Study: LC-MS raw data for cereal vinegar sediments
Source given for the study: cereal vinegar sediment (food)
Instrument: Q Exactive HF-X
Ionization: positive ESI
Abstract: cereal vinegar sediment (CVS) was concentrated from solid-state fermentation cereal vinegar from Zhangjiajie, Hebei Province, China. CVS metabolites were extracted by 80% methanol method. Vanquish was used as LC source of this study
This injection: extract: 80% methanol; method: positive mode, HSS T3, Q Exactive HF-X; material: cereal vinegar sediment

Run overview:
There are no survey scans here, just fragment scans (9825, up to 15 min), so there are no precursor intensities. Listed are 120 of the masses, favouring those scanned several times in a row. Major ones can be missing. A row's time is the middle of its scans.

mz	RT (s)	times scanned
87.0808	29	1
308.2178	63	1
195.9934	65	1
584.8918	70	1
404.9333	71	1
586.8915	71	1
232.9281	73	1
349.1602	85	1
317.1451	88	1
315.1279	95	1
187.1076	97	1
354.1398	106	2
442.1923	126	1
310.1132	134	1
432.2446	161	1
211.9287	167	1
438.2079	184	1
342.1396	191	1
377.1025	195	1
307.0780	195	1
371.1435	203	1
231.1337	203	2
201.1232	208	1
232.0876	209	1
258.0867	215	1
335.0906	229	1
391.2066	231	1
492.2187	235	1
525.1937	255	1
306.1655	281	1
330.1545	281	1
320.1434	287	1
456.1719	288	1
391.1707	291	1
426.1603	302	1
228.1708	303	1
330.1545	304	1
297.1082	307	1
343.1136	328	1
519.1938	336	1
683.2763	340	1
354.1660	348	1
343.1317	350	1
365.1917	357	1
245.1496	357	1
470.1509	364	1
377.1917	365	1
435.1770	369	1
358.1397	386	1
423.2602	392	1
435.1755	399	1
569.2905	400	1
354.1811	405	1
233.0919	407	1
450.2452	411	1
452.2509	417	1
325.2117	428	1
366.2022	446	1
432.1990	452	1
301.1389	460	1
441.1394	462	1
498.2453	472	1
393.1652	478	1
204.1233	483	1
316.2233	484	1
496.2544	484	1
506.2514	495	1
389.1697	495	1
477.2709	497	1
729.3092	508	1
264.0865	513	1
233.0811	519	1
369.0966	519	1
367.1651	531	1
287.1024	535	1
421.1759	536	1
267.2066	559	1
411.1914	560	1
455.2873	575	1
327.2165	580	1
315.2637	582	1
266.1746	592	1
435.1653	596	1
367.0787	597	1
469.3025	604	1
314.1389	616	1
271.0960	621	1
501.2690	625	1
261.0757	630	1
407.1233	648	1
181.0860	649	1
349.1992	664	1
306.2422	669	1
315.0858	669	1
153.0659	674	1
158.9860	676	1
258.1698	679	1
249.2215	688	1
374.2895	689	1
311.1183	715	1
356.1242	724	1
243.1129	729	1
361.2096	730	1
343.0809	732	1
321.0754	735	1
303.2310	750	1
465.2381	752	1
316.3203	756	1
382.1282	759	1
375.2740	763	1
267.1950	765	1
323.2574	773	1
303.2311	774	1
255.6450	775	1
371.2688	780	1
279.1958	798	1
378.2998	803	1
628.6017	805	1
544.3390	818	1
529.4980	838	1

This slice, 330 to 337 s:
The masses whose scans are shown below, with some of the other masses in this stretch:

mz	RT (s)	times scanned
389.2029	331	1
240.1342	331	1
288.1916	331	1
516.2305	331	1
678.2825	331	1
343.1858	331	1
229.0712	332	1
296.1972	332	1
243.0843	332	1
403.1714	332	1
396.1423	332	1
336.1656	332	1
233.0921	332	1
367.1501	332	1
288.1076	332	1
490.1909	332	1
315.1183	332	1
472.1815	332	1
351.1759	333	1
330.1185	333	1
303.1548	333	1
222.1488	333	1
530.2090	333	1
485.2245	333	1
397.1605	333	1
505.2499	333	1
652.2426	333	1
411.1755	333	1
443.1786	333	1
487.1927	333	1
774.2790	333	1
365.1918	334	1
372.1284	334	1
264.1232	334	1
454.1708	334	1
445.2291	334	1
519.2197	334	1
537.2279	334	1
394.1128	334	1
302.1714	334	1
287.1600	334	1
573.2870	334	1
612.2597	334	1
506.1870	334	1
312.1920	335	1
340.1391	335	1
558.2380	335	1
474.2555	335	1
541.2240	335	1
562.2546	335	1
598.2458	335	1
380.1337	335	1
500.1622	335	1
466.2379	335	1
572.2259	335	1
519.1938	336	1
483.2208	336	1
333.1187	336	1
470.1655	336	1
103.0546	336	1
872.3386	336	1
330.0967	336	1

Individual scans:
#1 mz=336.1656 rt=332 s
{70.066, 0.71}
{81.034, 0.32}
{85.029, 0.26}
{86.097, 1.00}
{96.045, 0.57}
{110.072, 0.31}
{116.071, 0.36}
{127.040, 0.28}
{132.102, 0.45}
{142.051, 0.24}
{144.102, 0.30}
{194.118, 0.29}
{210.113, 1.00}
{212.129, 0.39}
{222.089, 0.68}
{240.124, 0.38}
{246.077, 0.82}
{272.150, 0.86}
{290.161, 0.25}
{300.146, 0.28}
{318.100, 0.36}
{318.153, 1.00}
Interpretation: Ion C14H26NO8+, likely [M+H]+ of C14H25NO8; structure open.
Fragment ions:
  70.066: C4H8N+
  81.034: C5H5O+
  85.029: C4H5O2+
  86.097: C5H12N+
  96.045: C5H6NO+
  116.071: C5H10NO2+
  127.040: C6H7O3+
  132.102: C6H14NO2+
  142.051: C6H8NO3+
  144.102: C7H14NO2+
  194.118: C11H16NO2+
  210.113: C11H16NO3+
  212.129: C11H18NO3+
  240.124: C12H18NO4+
  272.150: C13H22NO5+ (loss of CH2O2 + H2O)
  290.161: C13H24NO6+ (loss of CH2O2)
  300.146: C14H22NO6+ (loss of 2 H2O)

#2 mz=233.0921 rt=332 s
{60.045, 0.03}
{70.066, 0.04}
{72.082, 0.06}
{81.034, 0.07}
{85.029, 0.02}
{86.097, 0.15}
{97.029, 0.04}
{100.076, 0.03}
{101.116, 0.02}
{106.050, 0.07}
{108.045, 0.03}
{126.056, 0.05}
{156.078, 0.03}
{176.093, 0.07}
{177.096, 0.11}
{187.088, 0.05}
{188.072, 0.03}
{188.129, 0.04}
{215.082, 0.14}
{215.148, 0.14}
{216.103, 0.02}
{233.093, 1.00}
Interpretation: The ion is C12H13N2O3+.

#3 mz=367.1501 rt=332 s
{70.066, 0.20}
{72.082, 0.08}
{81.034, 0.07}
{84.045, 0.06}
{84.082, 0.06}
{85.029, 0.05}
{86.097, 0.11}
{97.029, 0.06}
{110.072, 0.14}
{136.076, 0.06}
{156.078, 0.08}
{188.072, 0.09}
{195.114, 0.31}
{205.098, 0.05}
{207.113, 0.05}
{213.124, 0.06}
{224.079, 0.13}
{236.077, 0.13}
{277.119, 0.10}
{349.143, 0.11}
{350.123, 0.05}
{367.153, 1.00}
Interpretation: Ion C17H23N2O7+, likely [M+H]+ of C17H22N2O7; structure open.
Fragment ions:
  70.066: C4H8N+
  72.082: C4H10N+
  81.034: C5H5O+
  84.045: C4H6NO+
  84.082: C5H10N+
  85.029: C4H5O2+
  86.097: C5H12N+
  97.029: C5H5O2+
  136.076: C8H10NO+
  188.072: C11H10NO2+
  195.114: C10H15N2O2+
  205.098: C11H13N2O2+
  207.113: C11H15N2O2+
  213.124: C10H17N2O3+
  236.077: C8H14NO7+
  277.119: C14H17N2O4+ (loss of C3H6O3)
  367.153: precursor

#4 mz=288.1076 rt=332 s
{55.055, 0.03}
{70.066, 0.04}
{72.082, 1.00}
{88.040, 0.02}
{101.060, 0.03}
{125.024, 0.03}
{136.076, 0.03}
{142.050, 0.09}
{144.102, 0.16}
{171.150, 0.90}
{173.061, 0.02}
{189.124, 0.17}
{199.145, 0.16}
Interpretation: Best ion formula, uncertain: C12H18NO7+. Some main peaks are unassigned, so the spectrum may be mixed.

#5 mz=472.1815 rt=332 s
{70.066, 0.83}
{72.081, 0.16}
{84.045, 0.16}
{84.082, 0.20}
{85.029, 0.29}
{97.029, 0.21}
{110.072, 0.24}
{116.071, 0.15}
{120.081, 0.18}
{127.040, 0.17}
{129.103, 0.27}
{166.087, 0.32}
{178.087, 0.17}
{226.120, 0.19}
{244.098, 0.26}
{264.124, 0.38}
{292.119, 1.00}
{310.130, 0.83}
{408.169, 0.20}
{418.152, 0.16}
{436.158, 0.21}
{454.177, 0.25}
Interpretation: Best ion formula, uncertain: C21H30NO11+.
Fragment ions:
  70.066: C4H8N+
  72.081: C4H10N+
  84.045: C4H6NO+
  84.082: C5H10N+
  85.029: C4H5O2+
  97.029: C5H5O2+
  116.071: C5H10NO2+
  120.081: C8H10N+
  127.040: C6H7O3+
  166.087: C9H12NO2+
  178.087: C10H12NO2+
  226.120: C12H18O4+•
  244.098: C14H14NO3+
  264.124: C14H18NO4+
  292.119: C15H18NO5+
  310.130: C15H20NO6+
  418.152: C21H24NO8+ (loss of 3 H2O)

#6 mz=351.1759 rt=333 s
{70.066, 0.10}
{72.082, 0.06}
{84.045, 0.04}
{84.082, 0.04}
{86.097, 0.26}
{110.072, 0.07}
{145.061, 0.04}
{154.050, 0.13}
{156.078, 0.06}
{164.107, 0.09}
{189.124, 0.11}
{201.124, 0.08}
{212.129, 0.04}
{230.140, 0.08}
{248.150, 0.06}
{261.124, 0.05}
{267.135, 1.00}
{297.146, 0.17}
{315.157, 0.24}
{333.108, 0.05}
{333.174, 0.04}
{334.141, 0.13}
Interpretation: Ion C14H27N2O8+, likely [M+H]+ of C14H26N2O8; structure open. Likely class: Carboxylic acids and derivatives.
Possible structures for C14H26N2O8 [M+H]+ (probability):
  CC(C)CC(NCC(=O)C(O)C(O)C(O)CO)C(=O)NCC(=O)O (in silico) 0.10
  CC(C)CC(NC(C=O)C(O)C(O)C(O)CO)C(=O)NCC(=O)O (in silico) 0.03
  none of these 0.87
Fragment ions:
  70.066: C4H8N+
  72.082: C4H10N+
  84.082: C5H10N+
  86.097: C5H12N+
  154.050: C7H8NO3+
  164.107: C10H14NO+
  189.124: C8H17N2O3+
  201.124: C9H17N2O3+
  230.140: C11H20NO4+
  248.150: C11H22NO5+
  261.124: C14H17N2O3+
  267.135: C13H19N2O4+
  297.146: C14H21N2O5+ (loss of 3 H2O)
  315.157: C14H23N2O6+ (loss of 2 H2O)

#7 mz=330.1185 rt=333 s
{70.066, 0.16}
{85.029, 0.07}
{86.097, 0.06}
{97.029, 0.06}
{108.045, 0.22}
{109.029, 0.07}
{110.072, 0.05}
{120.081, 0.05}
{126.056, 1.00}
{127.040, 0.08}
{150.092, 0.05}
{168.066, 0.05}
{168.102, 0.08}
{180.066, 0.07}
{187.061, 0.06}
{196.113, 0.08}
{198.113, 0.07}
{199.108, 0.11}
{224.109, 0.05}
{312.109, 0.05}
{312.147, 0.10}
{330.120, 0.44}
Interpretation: Ion C14H20NO8+, likely [M+H]+ of C14H19NO8; structure open.
Fragment ions:
  70.066: C4H8N+
  85.029: C4H5O2+
  86.097: C5H12N+
  97.029: C5H5O2+
  108.045: C6H6NO+
  109.029: C6H5O2+
  120.081: C8H10N+
  126.056: C6H8NO2+
  127.040: C6H7O3+
  150.092: C9H12NO+
  168.066: C8H10NO3+
  168.102: C9H14NO2+
  180.066: C9H10NO3+
  187.061: C8H11O5+
  198.113: C10H16NO3+
  312.109: C14H18NO7+ (loss of H2O)
  330.120: precursor

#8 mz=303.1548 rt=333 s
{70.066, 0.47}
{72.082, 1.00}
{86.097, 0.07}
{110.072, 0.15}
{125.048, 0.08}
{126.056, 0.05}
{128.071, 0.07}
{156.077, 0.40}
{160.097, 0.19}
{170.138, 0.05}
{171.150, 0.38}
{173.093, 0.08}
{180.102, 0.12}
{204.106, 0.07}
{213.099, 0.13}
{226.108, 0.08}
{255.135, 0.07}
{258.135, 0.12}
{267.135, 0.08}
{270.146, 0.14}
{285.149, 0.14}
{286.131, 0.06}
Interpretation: Best ion formula, uncertain: C13H23N2O6+.
Fragment ions:
  70.066: C4H8N+
  72.082: C4H10N+
  86.097: C5H12N+
  126.056: C6H8NO2+
  128.071: C6H10NO2+
  160.097: C7H14NO3+
  171.150: C9H19N2O+
  173.093: C7H13N2O3+
  180.102: C10H14NO2+
  226.108: C11H16NO4+ (loss of C2H7NO2)
  255.135: C12H19N2O4+ (loss of CH4O2)
  258.135: C12H20NO5+ (loss of CH3NO)
  267.135: C13H19N2O4+ (loss of 2 H2O)

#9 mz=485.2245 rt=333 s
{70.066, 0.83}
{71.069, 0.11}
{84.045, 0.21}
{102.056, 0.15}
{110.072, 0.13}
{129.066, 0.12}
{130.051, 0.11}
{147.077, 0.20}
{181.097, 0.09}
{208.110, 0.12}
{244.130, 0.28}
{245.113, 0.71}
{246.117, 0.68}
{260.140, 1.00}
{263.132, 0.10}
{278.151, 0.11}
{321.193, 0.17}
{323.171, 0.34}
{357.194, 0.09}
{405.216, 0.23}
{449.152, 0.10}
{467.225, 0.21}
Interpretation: By mass alone: 147.077 C5H11N2O3+, 130.051 C5H8NO3+, 129.066 C5H9N2O2+, 110.072 C5H8N3+, 102.056 C4H8NO2+, 84.045 C4H6NO+, 70.066 C4H8N+. Often a marker: 84.045 (glutamate or glutamine fragment), 70.066 (proline immonium); isomers are possible.

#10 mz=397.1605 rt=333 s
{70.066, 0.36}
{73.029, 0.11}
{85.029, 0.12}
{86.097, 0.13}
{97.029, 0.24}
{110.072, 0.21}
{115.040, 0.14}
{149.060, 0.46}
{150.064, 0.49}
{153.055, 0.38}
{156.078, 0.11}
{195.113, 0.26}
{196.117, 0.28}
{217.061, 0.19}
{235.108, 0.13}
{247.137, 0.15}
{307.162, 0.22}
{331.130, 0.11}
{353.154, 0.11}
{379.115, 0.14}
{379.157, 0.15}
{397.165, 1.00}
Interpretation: Losses from the precursor: C6H10O5 to 235.108. By mass alone: 156.078 C6H10N3O2+, 153.055 C8H9O3+, 115.040 C5H7O3+, 110.072 C5H8N3+, 97.029 C5H5O2+, 86.097 C5H12N+, 85.029 C4H5O2+, 73.029 C3H5O2+, 70.066 C4H8N+. Often a marker: 110.072 (histidine immonium), 86.097 (leucine or isoleucine immonium), 70.066 (proline immonium); isomers are possible.

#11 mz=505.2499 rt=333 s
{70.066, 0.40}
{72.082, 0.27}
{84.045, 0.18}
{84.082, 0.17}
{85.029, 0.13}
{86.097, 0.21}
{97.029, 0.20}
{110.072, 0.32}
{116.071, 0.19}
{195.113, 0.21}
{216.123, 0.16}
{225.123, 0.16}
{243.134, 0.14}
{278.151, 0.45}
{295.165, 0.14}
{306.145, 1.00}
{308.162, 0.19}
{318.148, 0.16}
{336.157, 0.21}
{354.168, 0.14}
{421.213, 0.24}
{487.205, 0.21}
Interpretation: By mass alone: 116.071 C5H10NO2+, 110.072 C5H8N3+, 97.029 C5H5O2+, 86.097 C5H12N+, 85.029 C4H5O2+, 84.082 C5H10N+, 84.045 C4H6NO+, 72.082 C4H10N+, 70.066 C4H8N+. Often a marker: 110.072 (histidine immonium), 86.097 (leucine or isoleucine immonium), 84.082 (lysine or pipecolate immonium); isomers are possible.

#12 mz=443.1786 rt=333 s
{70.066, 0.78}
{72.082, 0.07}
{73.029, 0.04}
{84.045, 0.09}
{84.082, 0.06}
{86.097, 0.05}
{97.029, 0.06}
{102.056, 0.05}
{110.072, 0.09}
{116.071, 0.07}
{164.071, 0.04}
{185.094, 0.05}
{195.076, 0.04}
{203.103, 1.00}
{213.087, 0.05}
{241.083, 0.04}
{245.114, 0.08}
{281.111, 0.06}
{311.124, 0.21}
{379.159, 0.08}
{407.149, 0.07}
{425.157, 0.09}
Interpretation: By mass alone: 116.071 C5H10NO2+, 110.072 C5H8N3+, 102.056 C4H8NO2+, 97.029 C5H5O2+, 84.082 C5H10N+, 84.045 C4H6NO+, 72.082 C4H10N+, 70.066 C4H8N+. Often a marker: 70.066 (proline immonium); isomers are possible.

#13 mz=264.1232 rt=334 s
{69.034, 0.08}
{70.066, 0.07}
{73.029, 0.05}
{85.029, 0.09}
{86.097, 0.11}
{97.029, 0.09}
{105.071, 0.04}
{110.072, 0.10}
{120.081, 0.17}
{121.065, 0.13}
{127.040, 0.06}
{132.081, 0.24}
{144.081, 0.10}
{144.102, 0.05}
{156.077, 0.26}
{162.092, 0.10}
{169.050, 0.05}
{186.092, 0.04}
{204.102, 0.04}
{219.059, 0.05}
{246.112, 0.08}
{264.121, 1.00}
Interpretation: Losses from the precursor: C2H4O2 to 204.102, C5H8O4 to 132.081. By mass alone: 169.050 C8H9O4+, 156.077 C6H10N3O2+, 144.081 C10H10N+, 132.081 C9H10N+, 127.040 C6H7O3+, 121.065 C8H9O+, 120.081 C8H10N+, 110.072 C5H8N3+, 105.071 C8H9+, 97.029 C5H5O2+, 86.097 C5H12N+, 85.029 C4H5O2+, 73.029 C3H5O2+, 70.066 C4H8N+, 69.034 C4H5O+. Often a marker: 120.081 (phenylalanine immonium), 110.072 (histidine immonium), 86.097 (leucine or isoleucine immonium); isomers are possible.

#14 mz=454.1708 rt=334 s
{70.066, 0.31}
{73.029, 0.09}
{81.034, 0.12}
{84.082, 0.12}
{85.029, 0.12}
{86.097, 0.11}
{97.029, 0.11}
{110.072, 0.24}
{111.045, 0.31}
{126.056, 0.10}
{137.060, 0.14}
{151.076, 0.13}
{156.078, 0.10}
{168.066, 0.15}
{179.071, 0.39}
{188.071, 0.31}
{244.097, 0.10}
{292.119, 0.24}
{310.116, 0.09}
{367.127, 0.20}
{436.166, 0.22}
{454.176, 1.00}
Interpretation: Losses from the precursor: C6H10O5 to 292.119. Tentative formulas, best first: C21H28NO10+ 0.78. Assuming C21H28NO10+: assigned product ions: 310.116 C11H20NO9+, 292.119 C15H18NO5+, 244.097 C14H14NO3+, 188.071 C11H10NO2+, 179.071 C10H11O3+, 168.066 C8H10NO3+, 151.076 C9H11O2+, 137.060 C8H9O2+, 111.045 C6H7O2+, 97.029 C5H5O2+, 85.029 C4H5O2+, 81.034 C5H5O+, 73.029 C3H5O2+.

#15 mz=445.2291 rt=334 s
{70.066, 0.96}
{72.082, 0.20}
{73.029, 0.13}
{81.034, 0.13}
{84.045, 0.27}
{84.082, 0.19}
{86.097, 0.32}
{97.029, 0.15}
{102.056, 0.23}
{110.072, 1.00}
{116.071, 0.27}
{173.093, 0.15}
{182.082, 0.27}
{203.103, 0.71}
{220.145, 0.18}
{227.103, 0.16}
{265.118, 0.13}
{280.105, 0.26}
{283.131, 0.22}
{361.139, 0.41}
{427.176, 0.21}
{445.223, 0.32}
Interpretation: Ion C19H33N4O8+, likely [M+H]+ of C19H32N4O8; structure open. This scan alone may not settle the call.
Fragment ions:
  70.066: C4H8N+
  72.082: C4H10N+
  73.029: C3H5O2+
  81.034: C5H5O+
  84.045: C4H6NO+
  84.082: C5H10N+
  86.097: C5H12N+
  97.029: C5H5O2+
  102.056: C4H8NO2+
  110.072: C5H8N3+
  116.071: C5H10NO2+
  173.093: C7H13N2O3+
  182.082: C9H12NO3+
  203.103: C8H15N2O4+
  220.145: C12H18N3O+
  227.103: C10H15N2O4+
  280.105: C10H18NO8+
  283.131: C13H19N2O5+

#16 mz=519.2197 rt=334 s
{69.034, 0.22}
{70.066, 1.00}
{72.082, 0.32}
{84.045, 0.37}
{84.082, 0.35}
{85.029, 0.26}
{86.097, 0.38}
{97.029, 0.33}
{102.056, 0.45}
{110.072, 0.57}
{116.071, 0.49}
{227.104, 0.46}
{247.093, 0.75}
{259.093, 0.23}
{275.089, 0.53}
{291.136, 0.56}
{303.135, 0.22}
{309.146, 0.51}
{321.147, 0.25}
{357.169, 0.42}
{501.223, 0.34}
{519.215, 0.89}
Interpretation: Losses from the precursor: C6H10O5 to 357.169. By mass alone: 116.071 C5H10NO2+, 110.072 C5H8N3+, 102.056 C4H8NO2+, 97.029 C5H5O2+, 86.097 C5H12N+, 85.029 C4H5O2+, 84.082 C5H10N+, 84.045 C4H6NO+, 72.082 C4H10N+, 70.066 C4H8N+, 69.034 C4H5O+. Often a marker: 110.072 (histidine immonium), 86.097 (leucine or isoleucine immonium), 84.082 (lysine or pipecolate immonium); isomers are possible.

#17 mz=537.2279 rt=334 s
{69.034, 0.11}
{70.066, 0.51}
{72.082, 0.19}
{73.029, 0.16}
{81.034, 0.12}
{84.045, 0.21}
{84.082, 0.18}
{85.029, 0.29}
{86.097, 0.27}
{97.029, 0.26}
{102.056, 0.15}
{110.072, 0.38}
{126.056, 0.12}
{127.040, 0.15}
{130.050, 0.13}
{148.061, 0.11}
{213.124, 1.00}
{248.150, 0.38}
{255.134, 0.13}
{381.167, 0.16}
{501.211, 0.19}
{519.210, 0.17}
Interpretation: Losses from the precursor: 2 H2O to 501.211, C12H20O10 to 213.124. By mass alone: 148.061 C5H10NO4+, 130.050 C5H8NO3+, 127.040 C6H7O3+, 126.056 C6H8NO2+, 102.056 C4H8NO2+, 97.029 C5H5O2+, 86.097 C5H12N+, 85.029 C4H5O2+, 84.082 C5H10N+, 84.045 C4H6NO+, 81.034 C5H5O+, 73.029 C3H5O2+, 70.066 C4H8N+, 69.034 C4H5O+. Often a marker: 86.097 (leucine or isoleucine immonium), 84.082 (lysine or pipecolate immonium), 84.045 (glutamate or glutamine fragment); isomers are possible.

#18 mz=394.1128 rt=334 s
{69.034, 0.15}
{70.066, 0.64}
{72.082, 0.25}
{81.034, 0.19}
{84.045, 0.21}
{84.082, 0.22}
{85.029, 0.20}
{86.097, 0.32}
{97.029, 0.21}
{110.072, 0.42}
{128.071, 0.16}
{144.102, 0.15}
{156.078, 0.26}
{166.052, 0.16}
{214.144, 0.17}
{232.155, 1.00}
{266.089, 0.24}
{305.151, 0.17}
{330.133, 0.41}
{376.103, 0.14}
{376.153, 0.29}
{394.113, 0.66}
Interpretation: Losses from the precursor: H2O to 376.103. By mass alone: 156.078 C6H10N3O2+, 144.102 C7H14NO2+, 128.071 C6H10NO2+, 110.072 C5H8N3+, 97.029 C5H5O2+, 86.097 C5H12N+, 85.029 C4H5O2+, 84.082 C5H10N+, 84.045 C4H6NO+, 81.034 C5H5O+, 72.082 C4H10N+, 70.066 C4H8N+, 69.034 C4H5O+. Often a marker: 110.072 (histidine immonium), 86.097 (leucine or isoleucine immonium), 84.082 (lysine or pipecolate immonium); isomers are possible.

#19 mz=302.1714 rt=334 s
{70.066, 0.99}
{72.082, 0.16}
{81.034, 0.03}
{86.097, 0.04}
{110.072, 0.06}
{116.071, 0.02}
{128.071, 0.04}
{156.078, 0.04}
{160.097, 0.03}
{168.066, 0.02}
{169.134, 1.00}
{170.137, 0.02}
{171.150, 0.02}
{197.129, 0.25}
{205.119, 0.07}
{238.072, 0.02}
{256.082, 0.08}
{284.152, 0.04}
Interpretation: Ion C13H24N3O5+, likely [M+H]+ of C13H23N3O5; structure open. Likely class: Polypeptides.
Possible structures for C13H23N3O5 [M+H]+ (probability):
  Pro-Val-Ser, CC(C)C(NC(=O)C1CCCN1)C(=O)NC(CO)C(=O)O 0.50
  none of these 0.50
Fragment ions:
  70.066: C4H8N+
  72.082: C4H10N+
  110.072: C5H8N3+
  169.134: C9H17N2O+
  197.129: C10H17N2O2+
  205.119: C8H17N2O4+ (loss of C5H7NO)

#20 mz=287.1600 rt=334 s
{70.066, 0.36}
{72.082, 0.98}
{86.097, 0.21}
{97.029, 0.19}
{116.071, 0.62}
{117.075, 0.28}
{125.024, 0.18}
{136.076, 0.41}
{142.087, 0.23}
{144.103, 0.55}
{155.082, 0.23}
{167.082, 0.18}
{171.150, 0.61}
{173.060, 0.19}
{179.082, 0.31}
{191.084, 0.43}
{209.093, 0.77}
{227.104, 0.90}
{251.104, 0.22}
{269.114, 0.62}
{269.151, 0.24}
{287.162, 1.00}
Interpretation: Best ion formula, uncertain: C13H23N2O5+. Likely class: Carboxylic acids and derivatives.
Fragment ions:
  70.066: C4H8N+
  72.082: C4H10N+
  86.097: C5H12N+
  97.029: C5H5O2+
  116.071: C5H10NO2+
  125.024: C6H5O3+
  136.076: C8H10NO+
  142.087: C7H12NO2+
  144.103: C7H14NO2+
  155.082: C7H11N2O2+
  167.082: C8H11N2O2+
  171.150: C9H19N2O+
  173.060: C11H9O2+
  209.093: C10H13N2O3+
  227.104: C10H15N2O4+ (loss of C3H8O)
  269.151: C13H21N2O4+ (loss of H2O)
  287.162: precursor

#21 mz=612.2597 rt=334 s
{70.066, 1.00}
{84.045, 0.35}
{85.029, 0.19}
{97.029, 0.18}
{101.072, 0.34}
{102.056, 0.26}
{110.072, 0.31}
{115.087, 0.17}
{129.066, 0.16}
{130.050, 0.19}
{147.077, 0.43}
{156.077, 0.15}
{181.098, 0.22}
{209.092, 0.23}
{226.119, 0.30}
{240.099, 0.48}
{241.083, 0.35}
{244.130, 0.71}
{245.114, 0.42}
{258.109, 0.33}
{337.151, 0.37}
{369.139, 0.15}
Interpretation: Best ion formula, uncertain: C25H38N7O11+.
Fragment ions:
  70.066: C4H8N+
  84.045: C4H6NO+
  85.029: C4H5O2+
  97.029: C5H5O2+
  101.072: C4H9N2O+
  102.056: C4H8NO2+
  110.072: C5H8N3+
  115.087: C5H11N2O+
  129.066: C5H9N2O2+
  130.050: C5H8NO3+
  147.077: C5H11N2O3+
  156.077: C6H10N3O2+
  181.098: C9H13N2O2+
  209.092: C10H13N2O3+
  226.119: C10H16N3O3+
  240.099: C10H14N3O4+
  241.083: C10H13N2O5+
  244.130: C10H18N3O4+
  245.114: C10H17N2O5+
  258.109: C10H16N3O5+
  337.151: C14H25O9+

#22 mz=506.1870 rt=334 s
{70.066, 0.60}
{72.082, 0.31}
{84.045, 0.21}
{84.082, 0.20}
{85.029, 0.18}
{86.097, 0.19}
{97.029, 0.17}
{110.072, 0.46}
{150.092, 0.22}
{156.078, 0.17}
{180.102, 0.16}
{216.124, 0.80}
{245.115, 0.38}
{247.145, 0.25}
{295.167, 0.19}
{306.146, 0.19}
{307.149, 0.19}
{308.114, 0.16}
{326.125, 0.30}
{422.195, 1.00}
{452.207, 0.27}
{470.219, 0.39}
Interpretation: Losses from the precursor: C6H12O6 to 326.125. By mass alone: 156.078 C6H10N3O2+, 150.092 C9H12NO+, 110.072 C5H8N3+, 97.029 C5H5O2+, 86.097 C5H12N+, 85.029 C4H5O2+, 84.082 C5H10N+, 84.045 C4H6NO+, 72.082 C4H10N+, 70.066 C4H8N+. Often a marker: 110.072 (histidine immonium), 86.097 (leucine or isoleucine immonium), 84.082 (lysine or pipecolate immonium); isomers are possible.

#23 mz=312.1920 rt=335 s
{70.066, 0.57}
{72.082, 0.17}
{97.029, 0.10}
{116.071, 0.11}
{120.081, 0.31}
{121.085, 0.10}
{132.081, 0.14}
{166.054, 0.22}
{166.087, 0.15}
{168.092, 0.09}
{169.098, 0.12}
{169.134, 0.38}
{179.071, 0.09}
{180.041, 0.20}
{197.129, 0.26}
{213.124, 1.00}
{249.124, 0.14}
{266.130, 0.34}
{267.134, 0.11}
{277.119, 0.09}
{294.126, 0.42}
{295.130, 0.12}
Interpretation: Likely Val-pro-pro, CC(C)C(N)C(=O)N1CCCC1C(=O)N1CCCC1C(=O)O or a close isomer (C15H25N3O4, [M+H]+).
Fragment ions:
  70.066: C4H8N+
  72.082: C4H10N+
  97.029: C5H5O2+
  116.071: C5H10NO2+
  120.081: C8H10N+
  132.081: C9H10N+
  166.054: C11H6N2+•
  166.087: C9H12NO2+
  169.098: C8H13N2O2+
  169.134: C9H17N2O+
  179.071: C10H11O3+
  197.129: C10H17N2O2+
  213.124: C10H17N2O3+ (loss of C5H9NO)
  249.124: C13H17N2O3+

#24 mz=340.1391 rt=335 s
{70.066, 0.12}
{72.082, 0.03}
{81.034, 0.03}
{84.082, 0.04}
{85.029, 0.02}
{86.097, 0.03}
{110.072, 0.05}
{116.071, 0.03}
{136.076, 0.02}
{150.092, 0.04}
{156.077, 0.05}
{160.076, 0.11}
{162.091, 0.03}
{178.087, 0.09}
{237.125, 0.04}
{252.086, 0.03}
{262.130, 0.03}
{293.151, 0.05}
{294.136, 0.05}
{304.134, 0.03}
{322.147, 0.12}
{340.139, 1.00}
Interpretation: Best ion formula, uncertain: C16H22NO7+.
Fragment ions:
  70.066: C4H8N+
  72.082: C4H10N+
  81.034: C5H5O+
  84.082: C5H10N+
  85.029: C4H5O2+
  86.097: C5H12N+
  116.071: C5H10NO2+
  136.076: C8H10NO+
  150.092: C9H12NO+
  160.076: C10H10NO+
  178.087: C10H12NO2+
  294.136: C15H20NO5+ (loss of CH2O2)
  340.139: precursor

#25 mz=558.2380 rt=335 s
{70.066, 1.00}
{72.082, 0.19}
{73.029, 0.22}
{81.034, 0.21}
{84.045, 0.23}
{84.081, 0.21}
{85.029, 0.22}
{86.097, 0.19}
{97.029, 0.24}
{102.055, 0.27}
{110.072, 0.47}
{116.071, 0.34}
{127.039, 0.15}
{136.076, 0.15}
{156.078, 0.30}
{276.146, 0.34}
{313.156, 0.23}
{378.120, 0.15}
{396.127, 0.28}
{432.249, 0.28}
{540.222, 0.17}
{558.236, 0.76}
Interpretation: By mass alone: 156.078 C6H10N3O2+, 136.076 C8H10NO+, 127.039 C6H7O3+, 116.071 C5H10NO2+, 110.072 C5H8N3+, 102.055 C4H8NO2+, 97.029 C5H5O2+, 86.097 C5H12N+, 85.029 C4H5O2+, 84.081 C5H10N+, 84.045 C4H6NO+, 81.034 C5H5O+, 73.029 C3H5O2+, 72.082 C4H10N+, 70.066 C4H8N+. Often a marker: 110.072 (histidine immonium), 86.097 (leucine or isoleucine immonium), 84.081 (lysine or pipecolate immonium); isomers are possible.

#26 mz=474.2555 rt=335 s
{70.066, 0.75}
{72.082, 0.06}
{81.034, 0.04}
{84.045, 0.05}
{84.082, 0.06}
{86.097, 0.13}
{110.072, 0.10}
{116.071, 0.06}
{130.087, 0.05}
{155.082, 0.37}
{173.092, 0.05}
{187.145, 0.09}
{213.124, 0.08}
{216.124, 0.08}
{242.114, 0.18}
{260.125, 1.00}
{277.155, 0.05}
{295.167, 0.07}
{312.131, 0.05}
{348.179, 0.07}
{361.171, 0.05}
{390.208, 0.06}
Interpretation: By mass alone: 155.082 C7H11N2O2+, 116.071 C5H10NO2+, 110.072 C5H8N3+, 86.097 C5H12N+, 84.082 C5H10N+, 72.082 C4H10N+, 70.066 C4H8N+. Often a marker: 70.066 (proline immonium); isomers are possible. Tentative formulas, best first: C20H36N5O8+ 0.17.

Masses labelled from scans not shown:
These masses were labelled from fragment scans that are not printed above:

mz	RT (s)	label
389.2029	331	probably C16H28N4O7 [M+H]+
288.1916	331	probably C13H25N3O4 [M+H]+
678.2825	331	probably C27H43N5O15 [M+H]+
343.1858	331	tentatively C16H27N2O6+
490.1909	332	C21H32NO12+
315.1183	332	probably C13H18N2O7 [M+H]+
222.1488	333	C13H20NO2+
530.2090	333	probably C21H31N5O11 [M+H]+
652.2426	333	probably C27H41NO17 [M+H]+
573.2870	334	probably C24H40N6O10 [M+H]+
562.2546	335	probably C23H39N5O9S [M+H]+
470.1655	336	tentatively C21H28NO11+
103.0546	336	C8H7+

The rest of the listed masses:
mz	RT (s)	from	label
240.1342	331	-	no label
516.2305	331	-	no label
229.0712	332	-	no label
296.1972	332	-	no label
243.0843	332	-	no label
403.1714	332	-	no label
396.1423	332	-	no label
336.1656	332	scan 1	probably C14H25NO8 [M+H]+
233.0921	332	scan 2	probably C12H13N2O3+
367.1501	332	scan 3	probably C17H22N2O7 [M+H]+
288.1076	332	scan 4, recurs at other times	tentatively C12H18NO7+ (the spectrum may be mixed) (perhaps background, or a peak's tail)
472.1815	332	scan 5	tentatively C21H30NO11+
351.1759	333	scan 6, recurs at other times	probably C14H26N2O8 [M+H]+ (perhaps background, or a peak's tail)
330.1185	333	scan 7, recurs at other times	probably C14H19NO8 [M+H]+ (perhaps background, or a peak's tail)
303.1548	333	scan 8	tentatively C13H23N2O6+
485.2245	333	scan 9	no label
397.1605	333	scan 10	no label
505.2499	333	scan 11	no label
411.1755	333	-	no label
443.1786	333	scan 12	no label
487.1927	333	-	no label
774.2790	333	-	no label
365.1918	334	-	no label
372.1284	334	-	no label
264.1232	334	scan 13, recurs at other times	no label (perhaps background, or a peak's tail)
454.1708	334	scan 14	no label
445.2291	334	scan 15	probably C19H32N4O8 [M+H]+
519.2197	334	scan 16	no label
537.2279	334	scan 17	no label
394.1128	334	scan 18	no label
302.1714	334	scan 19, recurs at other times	probably C13H23N3O5 [M+H]+ (perhaps background, or a peak's tail)
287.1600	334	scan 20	tentatively C13H23N2O5+
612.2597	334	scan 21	tentatively C25H38N7O11+
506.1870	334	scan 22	no label
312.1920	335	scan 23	likely Val-pro-pro or an isomer, C15H25N3O4 [M+H]+
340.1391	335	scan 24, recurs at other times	tentatively C16H22NO7+ (perhaps background, or a peak's tail)
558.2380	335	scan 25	no label
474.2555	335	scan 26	no label
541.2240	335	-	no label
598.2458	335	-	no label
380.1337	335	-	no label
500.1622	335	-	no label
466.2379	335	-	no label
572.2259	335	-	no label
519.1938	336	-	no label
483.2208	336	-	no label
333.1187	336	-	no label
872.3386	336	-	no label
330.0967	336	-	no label